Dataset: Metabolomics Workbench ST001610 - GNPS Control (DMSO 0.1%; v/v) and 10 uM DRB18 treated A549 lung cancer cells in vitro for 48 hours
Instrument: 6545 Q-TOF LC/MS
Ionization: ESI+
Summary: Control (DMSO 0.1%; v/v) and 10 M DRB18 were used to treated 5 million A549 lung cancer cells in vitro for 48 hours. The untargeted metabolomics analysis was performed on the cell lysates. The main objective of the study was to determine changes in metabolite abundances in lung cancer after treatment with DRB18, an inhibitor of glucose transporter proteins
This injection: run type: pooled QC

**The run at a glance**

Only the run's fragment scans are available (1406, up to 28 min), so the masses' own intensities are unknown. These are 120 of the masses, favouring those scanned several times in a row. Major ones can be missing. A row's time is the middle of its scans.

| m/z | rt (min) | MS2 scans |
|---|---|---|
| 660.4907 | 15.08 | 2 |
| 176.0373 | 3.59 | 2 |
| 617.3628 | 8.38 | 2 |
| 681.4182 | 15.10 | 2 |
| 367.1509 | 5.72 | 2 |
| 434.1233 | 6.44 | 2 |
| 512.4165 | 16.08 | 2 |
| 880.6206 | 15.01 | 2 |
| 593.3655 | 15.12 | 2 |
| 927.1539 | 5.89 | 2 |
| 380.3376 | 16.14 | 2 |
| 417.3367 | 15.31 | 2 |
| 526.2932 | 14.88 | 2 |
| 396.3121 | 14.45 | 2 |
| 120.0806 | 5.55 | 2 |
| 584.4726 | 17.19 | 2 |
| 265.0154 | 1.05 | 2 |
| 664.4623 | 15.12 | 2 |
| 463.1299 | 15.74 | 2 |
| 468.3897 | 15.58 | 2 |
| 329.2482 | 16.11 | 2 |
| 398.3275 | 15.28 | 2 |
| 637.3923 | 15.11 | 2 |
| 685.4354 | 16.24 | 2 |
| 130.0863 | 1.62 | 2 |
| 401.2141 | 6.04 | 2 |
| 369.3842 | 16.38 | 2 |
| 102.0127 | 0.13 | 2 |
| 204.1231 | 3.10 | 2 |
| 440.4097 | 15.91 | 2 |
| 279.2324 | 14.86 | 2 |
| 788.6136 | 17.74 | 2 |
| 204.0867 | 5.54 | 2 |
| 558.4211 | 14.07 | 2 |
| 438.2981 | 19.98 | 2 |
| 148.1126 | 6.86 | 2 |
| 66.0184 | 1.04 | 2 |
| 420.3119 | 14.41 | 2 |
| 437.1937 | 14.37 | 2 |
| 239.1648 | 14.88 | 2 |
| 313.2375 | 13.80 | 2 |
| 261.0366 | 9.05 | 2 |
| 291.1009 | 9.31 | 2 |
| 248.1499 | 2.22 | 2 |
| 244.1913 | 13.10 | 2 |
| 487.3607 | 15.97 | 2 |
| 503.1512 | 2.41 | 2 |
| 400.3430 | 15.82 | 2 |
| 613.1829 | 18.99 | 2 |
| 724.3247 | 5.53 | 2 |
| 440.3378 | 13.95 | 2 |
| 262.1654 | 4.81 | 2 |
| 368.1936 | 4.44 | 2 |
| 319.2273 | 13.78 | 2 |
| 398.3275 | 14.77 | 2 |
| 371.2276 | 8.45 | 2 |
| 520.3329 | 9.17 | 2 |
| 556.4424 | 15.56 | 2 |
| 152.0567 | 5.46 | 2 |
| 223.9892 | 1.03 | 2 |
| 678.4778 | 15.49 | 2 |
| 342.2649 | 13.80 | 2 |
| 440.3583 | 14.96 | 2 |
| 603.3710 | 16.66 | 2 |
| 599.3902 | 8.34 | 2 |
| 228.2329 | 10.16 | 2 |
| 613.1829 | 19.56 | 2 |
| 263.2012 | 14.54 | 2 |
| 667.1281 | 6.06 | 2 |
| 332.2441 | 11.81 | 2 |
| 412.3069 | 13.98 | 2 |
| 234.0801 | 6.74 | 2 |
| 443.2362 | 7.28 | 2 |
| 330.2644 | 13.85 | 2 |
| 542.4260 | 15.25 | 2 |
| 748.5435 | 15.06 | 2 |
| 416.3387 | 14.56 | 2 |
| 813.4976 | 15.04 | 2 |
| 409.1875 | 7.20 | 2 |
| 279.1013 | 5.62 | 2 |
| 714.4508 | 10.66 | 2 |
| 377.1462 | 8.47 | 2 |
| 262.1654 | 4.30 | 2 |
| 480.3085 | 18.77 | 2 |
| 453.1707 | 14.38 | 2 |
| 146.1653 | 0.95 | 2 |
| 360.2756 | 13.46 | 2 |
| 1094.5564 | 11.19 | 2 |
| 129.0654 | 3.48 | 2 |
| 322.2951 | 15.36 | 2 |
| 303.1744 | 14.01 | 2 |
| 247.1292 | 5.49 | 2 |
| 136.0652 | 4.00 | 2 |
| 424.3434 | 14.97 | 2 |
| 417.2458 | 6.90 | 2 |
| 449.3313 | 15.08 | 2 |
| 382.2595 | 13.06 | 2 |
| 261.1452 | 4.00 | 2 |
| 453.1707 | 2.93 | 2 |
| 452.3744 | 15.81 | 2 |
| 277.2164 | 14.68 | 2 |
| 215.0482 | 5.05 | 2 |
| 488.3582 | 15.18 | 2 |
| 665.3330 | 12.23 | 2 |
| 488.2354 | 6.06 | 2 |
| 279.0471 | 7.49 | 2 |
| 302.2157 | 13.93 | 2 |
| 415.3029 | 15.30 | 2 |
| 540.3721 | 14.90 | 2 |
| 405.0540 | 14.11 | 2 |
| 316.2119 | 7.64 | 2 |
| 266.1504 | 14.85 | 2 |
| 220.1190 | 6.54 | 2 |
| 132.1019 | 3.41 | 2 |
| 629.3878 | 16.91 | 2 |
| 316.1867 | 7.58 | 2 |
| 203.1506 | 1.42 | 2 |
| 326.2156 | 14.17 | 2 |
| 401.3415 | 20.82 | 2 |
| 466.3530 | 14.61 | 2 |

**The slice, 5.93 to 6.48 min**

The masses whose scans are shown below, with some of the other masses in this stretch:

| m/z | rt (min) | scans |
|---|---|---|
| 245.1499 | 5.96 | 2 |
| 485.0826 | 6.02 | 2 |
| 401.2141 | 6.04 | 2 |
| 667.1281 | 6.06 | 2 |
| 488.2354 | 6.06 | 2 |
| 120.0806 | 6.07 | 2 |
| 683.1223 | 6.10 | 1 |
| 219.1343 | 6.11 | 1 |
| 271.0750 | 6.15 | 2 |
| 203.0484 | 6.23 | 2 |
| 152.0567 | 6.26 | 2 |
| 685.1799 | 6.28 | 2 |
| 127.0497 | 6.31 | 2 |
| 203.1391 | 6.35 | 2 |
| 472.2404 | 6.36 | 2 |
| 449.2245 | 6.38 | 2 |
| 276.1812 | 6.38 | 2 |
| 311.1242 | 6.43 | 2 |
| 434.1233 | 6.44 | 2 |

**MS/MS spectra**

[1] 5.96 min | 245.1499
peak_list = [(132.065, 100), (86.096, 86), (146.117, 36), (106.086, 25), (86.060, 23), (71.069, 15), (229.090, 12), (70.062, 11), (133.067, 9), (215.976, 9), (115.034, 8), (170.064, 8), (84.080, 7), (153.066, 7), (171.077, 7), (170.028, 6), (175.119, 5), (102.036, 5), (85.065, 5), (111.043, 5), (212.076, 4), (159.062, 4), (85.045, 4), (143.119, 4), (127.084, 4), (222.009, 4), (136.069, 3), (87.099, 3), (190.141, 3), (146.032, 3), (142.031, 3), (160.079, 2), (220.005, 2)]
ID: Ion C11H21N2O4+, likely [M+H]+ of C11H20N2O4; structure open.
Annotated peaks:
  84.080 = C5H10N+
  85.065 = C5H9O+
  86.060 = C4H8NO+
  86.096 = C5H12N+
  106.086 = C4H12NO2+
  111.043 = C6H7O2+
  132.065 = C5H10NO3+
  146.117 = C7H16NO2+ (C4H5NO2 lost)
  171.077 = C7H11N2O3+ (C4H10O lost)

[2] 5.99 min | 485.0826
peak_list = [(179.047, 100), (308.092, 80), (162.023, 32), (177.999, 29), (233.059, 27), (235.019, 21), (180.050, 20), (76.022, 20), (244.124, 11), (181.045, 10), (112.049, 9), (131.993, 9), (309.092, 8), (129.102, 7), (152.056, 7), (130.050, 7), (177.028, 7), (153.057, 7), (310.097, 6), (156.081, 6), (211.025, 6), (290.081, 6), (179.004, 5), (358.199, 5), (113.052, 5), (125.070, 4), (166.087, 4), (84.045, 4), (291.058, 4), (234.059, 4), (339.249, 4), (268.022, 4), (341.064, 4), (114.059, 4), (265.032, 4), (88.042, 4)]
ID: By mass alone: 156.081 C11H10N+, 130.050 C5H8NO3+, 129.102 C6H13N2O+. No confident formula. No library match.

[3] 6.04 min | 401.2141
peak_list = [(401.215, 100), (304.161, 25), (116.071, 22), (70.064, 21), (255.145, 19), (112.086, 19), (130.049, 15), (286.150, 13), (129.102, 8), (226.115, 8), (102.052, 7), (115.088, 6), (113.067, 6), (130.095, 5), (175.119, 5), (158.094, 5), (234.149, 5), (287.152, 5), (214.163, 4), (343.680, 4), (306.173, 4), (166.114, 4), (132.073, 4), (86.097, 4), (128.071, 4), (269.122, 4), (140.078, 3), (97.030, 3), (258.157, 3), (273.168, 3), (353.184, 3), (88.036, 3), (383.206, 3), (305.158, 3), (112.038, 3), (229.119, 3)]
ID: Ion formula probably C16H29N6O6+.
Structure candidates for C16H28N6O6 [M+H]+, most likely first:
  Glu-Arg-Pro, NC(N)=NCCCC(NC(=O)C(N)CCC(=O)O)C(=O)N1CCCC1C(=O)O 0.20
  Glu-Pro-Arg, NC(N)=NCCCC(NC(=O)C1CCCN1C(=O)C(N)CCC(=O)O)C(=O)O 0.07
  Arg-Glu-Pro, NC(N)=NCCCC(N)C(=O)NC(CCC(=O)O)C(=O)N1CCCC1C(=O)O 0.07
  other 0.66
Annotated peaks:
  70.064 = C4H8N+
  86.097 = C5H12N+
  112.086 = C5H10N3+
  116.071 = C5H10NO2+
  128.071 = C6H10NO2+
  129.102 = C6H13N2O+
  130.049 = C5H8NO3+
  175.119 = C6H15N4O2+
  226.115 = C5H16N5O5+
  229.119 = C10H17N2O4+
  255.145 = C11H19N4O3+
  286.150 = C11H20N5O4+
  304.161 = C11H22N5O5+ (C5H7NO lost)
  401.215 = C16H29N6O6+ (precursor)

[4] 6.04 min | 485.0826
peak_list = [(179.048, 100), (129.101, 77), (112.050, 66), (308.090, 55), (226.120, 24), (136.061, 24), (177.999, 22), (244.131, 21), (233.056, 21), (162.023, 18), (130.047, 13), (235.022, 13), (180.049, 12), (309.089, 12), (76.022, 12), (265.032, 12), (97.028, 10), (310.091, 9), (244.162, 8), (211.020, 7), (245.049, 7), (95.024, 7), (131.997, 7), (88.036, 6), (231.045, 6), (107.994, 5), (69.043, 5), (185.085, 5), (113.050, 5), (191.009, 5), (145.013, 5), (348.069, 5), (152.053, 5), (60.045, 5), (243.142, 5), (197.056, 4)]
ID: By mass alone: 112.050 C4H6N3O+, 95.024 C4H3N2O+. No confident formula. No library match.

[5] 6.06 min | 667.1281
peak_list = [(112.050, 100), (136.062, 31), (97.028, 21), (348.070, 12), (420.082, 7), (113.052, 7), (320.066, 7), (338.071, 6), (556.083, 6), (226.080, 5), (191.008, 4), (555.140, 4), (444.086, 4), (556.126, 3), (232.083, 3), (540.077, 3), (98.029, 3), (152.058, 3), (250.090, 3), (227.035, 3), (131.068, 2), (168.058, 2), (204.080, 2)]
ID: By mass alone: 136.062 C5H6N5+, 112.050 C4H6N3O+. Commonly read as 136.062 (protonated adenine), though other structures fit. No confident formula. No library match.

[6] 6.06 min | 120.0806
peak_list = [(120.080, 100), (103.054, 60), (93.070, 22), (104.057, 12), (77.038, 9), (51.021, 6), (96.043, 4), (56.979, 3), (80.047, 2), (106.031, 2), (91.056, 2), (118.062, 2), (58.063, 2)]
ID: Composition C8H10N+; not identified further. May be an in-source fragment.
Annotated peaks:
  77.038 = C6H5+ (C2H5N lost)
  93.070 = C7H9+ (HCN lost)
  103.054 = C8H7+ (NH3 lost)
  120.080 = C8H10N+ (precursor)

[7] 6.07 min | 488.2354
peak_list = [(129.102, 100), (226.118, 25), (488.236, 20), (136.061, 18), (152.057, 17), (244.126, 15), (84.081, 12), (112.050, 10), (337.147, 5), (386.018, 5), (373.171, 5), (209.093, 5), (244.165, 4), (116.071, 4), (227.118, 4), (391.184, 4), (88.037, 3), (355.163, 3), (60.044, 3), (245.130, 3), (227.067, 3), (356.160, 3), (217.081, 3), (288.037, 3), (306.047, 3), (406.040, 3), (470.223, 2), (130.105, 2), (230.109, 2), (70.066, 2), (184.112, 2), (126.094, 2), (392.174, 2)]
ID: Ion C20H34N5O9+, likely [M+H]+ of C20H33N5O9; structure open. Class: Polypeptides.
Structure candidates for C20H33N5O9 [M+H]+, most likely first:
  Ac-SDKP, CC(=O)NC(CO)C(=O)NC(CC(=O)O)C(=O)NC(CCCCN)C(=O)N1CCCC1C(=O)O 0.50
  NCCCCC(NC(=O)C(CC(=O)O)NC(=O)C(N)CCC(=O)O)C(=O)N1CCCC1C(=O)O (in silico) 0.06
  other 0.44
Annotated peaks:
  84.081 = C5H10N+
  112.050 = C4H6N3O+
  116.071 = C5H10NO2+
  129.102 = C6H13N2O+
  152.057 = C5H6N5O+
  209.093 = C10H13N2O3+
  226.118 = C10H16N3O3+
  244.165 = C11H22N3O3+
  373.171 = C15H25N4O7+
  488.236 = C20H34N5O9+ (precursor)

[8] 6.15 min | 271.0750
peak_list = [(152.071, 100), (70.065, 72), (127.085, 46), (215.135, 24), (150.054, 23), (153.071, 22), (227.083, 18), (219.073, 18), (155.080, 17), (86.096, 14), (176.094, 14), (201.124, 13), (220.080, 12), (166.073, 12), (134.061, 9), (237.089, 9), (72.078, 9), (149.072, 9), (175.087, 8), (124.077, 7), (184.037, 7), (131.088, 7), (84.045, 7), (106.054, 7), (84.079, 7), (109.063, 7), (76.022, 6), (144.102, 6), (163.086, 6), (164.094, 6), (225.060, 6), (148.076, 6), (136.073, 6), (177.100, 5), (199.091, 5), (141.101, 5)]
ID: Losses from the precursor: CO2 to 227.083. By mass alone: 144.102 C7H14NO2+, 86.096 C5H12N+, 70.065 C4H8N+. Commonly read as 70.065 (proline immonium), though other structures fit. No confident formula. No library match.

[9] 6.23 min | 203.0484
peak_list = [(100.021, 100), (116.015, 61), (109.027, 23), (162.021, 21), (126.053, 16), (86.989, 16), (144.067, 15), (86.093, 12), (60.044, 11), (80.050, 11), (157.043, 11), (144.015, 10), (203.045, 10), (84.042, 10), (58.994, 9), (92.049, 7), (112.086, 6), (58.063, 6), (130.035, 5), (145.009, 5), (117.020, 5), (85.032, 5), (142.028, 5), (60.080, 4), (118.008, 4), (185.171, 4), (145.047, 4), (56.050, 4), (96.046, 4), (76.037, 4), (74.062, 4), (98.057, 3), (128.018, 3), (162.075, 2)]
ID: Ion formula probably C7H11N2O3S+. The call may need more than this one scan.
Structure candidates for C7H10N2O3S [M+H]+, most likely first:
  CC1=NC(C(=O)NCC(=O)O)CS1 (in silico) 0.14
  other 0.86
Annotated peaks:
  56.050 = C3H6N+
  60.044 = C2H6NO+
  80.050 = C5H6N+
  86.989 = C3H3OS+
  92.049 = C6H6N+
  100.021 = C4H6NS+
  157.043 = C6H9N2OS+ (CH2O2 lost)
  162.021 = C5H8NO3S+ (C2H3N lost)

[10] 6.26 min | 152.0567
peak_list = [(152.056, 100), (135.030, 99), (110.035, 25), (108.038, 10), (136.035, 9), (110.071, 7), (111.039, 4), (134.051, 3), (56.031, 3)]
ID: Composition C5H6N5O+; not identified further.
Annotated peaks:
  110.035 = C4H4N3O+ (CH2N2 lost)
  135.030 = C5H3N4O+ (NH3 lost)
  152.056 = C5H6N5O+ (precursor)

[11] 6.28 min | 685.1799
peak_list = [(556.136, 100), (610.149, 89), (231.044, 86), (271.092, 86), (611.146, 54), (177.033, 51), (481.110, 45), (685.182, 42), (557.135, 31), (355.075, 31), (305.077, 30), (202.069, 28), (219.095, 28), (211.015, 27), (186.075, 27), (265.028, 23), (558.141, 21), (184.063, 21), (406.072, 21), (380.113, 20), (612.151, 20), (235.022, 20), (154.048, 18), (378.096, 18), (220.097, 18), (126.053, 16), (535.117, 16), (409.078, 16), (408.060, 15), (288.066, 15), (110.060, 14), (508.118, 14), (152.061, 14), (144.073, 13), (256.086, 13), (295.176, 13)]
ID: Losses from the precursor: C5H7NO3 to 556.136. By mass alone: 110.060 C6H8NO+. No confident formula. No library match.

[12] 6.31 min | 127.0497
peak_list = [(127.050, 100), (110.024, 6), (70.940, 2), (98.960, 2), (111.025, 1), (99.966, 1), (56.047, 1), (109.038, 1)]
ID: Losses from the precursor: NH3 to 110.024, H2O to 109.038. By mass alone: 110.024 C5H4NO2+. No confident formula. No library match.

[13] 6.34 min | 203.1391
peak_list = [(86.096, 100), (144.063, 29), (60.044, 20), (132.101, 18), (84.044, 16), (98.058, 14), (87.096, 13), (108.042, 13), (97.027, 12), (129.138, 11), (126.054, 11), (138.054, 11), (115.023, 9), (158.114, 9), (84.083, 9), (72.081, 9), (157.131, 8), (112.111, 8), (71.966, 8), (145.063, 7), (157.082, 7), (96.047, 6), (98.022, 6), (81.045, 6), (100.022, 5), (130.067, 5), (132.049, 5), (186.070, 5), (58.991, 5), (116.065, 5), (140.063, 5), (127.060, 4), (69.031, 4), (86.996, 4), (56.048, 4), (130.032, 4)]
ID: Ion C9H19N2O3+, likely [M+H]+ of C9H18N2O3; structure open. Class: Carboxylic acids and derivatives.
Annotated peaks:
  60.044 = C2H6NO+
  72.081 = C4H10N+
  81.045 = C4H5N2+
  84.044 = C4H6NO+
  86.096 = C5H12N+
  112.111 = C7H14N+ (C2H5NO3 lost)
  126.054 = C6H8NO2+
  129.138 = C7H17N2+ (C2H2O3 lost)
  132.101 = C6H14NO2+ (C3H5NO lost)

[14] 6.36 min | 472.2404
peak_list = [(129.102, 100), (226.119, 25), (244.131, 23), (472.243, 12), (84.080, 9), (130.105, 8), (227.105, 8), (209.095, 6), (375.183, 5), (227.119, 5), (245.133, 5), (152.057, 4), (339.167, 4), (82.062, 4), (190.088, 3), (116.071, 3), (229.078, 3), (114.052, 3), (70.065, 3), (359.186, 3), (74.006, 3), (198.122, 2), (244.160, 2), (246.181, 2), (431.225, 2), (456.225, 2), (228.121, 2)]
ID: Tentatively CC(=O)NC(C)C(=O)NC(CC(=O)O)C(=O)NC(CCCCN)C(=O)N1CCCC1C(=O)O or a related isomer (C20H33N5O8, [M+H]+). Class: Carboxylic acids and derivatives.
Annotated peaks:
  84.080 = C5H10N+
  129.102 = C6H13N2O+
  152.057 = C5H6N5O+
  209.095 = C15H13O+
  226.119 = C10H16N3O3+
  339.167 = C15H23N4O5+
  472.243 = C20H34N5O8+ (precursor)

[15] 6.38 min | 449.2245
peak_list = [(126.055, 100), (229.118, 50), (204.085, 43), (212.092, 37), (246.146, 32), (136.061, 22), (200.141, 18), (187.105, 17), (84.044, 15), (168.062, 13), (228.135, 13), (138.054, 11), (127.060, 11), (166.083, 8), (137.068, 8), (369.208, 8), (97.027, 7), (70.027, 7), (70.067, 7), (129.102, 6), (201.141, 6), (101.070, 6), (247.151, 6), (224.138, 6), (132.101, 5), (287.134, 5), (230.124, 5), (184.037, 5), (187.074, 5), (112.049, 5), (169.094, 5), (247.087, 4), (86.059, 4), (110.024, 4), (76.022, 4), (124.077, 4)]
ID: Ion C18H33N4O9+, likely [M+H]+ of C18H32N4O9; structure open.
Structure candidates for C18H32N4O9 [M+H]+, most likely first:
  CC(=O)NC1C(NC(=O)CC(N)C(=O)NC(CC(C)C)C(=O)O)OC(CO)C(O)C1O (in silico) 0.10
  CCC(C)C(NC(=O)C(N)CC(=O)NC1OC(CO)C(O)C(O)C1NC(C)=O)C(=O)O (in silico) 0.03
  other 0.87
Annotated peaks:
  84.044 = C4H6NO+
  86.059 = C4H8NO+
  97.027 = C5H5O2+
  101.070 = C4H9N2O+
  110.024 = C5H4NO2+
  126.055 = C6H8NO2+
  129.102 = C6H13N2O+
  136.061 = C4H10NO4+
  138.054 = C5H6N4O+•
  166.083 = C4H12N3O4+
  168.062 = C3H10N3O5+
  212.092 = C10H14NO4+
  229.118 = C10H17N2O4+

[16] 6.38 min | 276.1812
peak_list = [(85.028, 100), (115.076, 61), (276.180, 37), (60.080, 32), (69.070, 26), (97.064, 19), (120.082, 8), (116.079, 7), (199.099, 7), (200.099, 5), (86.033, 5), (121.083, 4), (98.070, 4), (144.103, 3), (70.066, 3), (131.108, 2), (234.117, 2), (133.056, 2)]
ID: CAR 6:0;O, C13H25NO5, [M+H]+; acylcarnitine by its class-specific fragments.
Annotated peaks:
  60.080 = C3H10N+
  69.070 = C5H9+
  85.028 = C4H5O2+
  97.064 = C6H9O+
  115.076 = C6H11O2+
  120.082 = C8H10N+
  276.180 = C13H26NO5+ (precursor)

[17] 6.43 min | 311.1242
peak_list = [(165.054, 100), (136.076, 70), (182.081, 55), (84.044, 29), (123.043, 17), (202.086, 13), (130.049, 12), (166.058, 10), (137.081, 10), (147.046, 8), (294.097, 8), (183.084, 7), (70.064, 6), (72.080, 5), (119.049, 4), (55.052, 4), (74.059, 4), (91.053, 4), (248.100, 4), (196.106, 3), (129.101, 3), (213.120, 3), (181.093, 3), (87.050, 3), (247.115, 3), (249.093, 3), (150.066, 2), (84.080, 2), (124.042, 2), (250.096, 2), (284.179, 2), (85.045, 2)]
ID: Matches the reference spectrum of Glutamyltyrosine. Formula C14H18N2O6, ion [M+H]+, structure NC(CCC(O)=NC(Cc1ccc(O)cc1)C(=O)O)C(=O)O.
Annotated peaks:
  84.044 = C4H6NO+
  119.049 = C8H7O+
  123.043 = C7H7O2+
  130.049 = C5H8NO3+
  136.076 = C8H10NO+ tyrosine immonium
  165.054 = C9H9O3+ (piece *C(Cc1ccc(O)cc1)C(=O)O)
  182.081 = C9H12NO3+
  202.086 = C12H12NO2+
  294.097 = C14H16NO6+ (NH3 lost)

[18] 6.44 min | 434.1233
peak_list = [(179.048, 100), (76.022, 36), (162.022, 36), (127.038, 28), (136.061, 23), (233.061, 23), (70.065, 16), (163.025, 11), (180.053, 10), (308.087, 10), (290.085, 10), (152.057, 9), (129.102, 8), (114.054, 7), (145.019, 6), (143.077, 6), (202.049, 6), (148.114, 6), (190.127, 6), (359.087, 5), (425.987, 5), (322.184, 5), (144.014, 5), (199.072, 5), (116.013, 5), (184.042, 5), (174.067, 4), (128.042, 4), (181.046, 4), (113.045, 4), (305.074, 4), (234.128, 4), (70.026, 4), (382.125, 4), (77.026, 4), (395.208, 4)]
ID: Ion C16H24N3O9S+, likely [M+H]+ of C16H23N3O9S; structure open. Class: Carboxylic acids and derivatives. This scan alone may not settle the call.
Annotated peaks:
  70.065 = C4H8N+
  76.022 = C2H6NS+
  114.054 = C5H8NO2+
  127.038 = C6H7O3+
  129.102 = C6H13N2O+
  162.022 = C5H8NO3S+
  174.067 = C9H8N3O+
  181.046 = C4H9N2O6+
  184.042 = C8H10NO2S+
  190.127 = C9H20NOS+
  199.072 = C8H11N2O4+
  233.061 = C4H13N2O9+
  290.085 = C15H16NO3S+
  308.087 = C13H14N3O6+

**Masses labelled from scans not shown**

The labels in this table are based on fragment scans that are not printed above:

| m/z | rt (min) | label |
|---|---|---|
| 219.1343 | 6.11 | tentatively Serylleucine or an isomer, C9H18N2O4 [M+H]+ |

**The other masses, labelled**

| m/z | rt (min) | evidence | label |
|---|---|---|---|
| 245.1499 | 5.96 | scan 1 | probably C11H20N2O4 [M+H]+ |
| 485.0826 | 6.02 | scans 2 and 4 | no label |
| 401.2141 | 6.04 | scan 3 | tentatively C16H29N6O6+ |
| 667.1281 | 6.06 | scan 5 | no label |
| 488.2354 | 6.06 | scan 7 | probably C20H33N5O9 [M+H]+ |
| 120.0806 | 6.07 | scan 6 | probably C8H10N+ |
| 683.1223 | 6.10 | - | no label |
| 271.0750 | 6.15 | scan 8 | no label |
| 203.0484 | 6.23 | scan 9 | tentatively C7H11N2O3S+ |
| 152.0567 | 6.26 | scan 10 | C5H6N5O+ |
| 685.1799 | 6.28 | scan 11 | no label |
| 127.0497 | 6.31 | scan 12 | no label |
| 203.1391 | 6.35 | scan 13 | probably C9H18N2O3 [M+H]+ |
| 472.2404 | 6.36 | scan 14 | tentatively CC(=O)NC(C)C(=O)NC(CC(=O)O)C(=O)NC(CCCCN)C(=O)N1CCCC1C(=O)O or an isomer, C20H33N5O8 [M+H]+ |
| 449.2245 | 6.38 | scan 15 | probably C18H32N4O9 [M+H]+ |
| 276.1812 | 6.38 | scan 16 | CAR 6:0;O, C13H25NO5 [M+H]+ |
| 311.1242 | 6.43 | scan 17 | putatively Glutamyltyrosine, C14H18N2O6 [M+H]+ |
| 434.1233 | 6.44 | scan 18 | probably C16H23N3O9S [M+H]+ |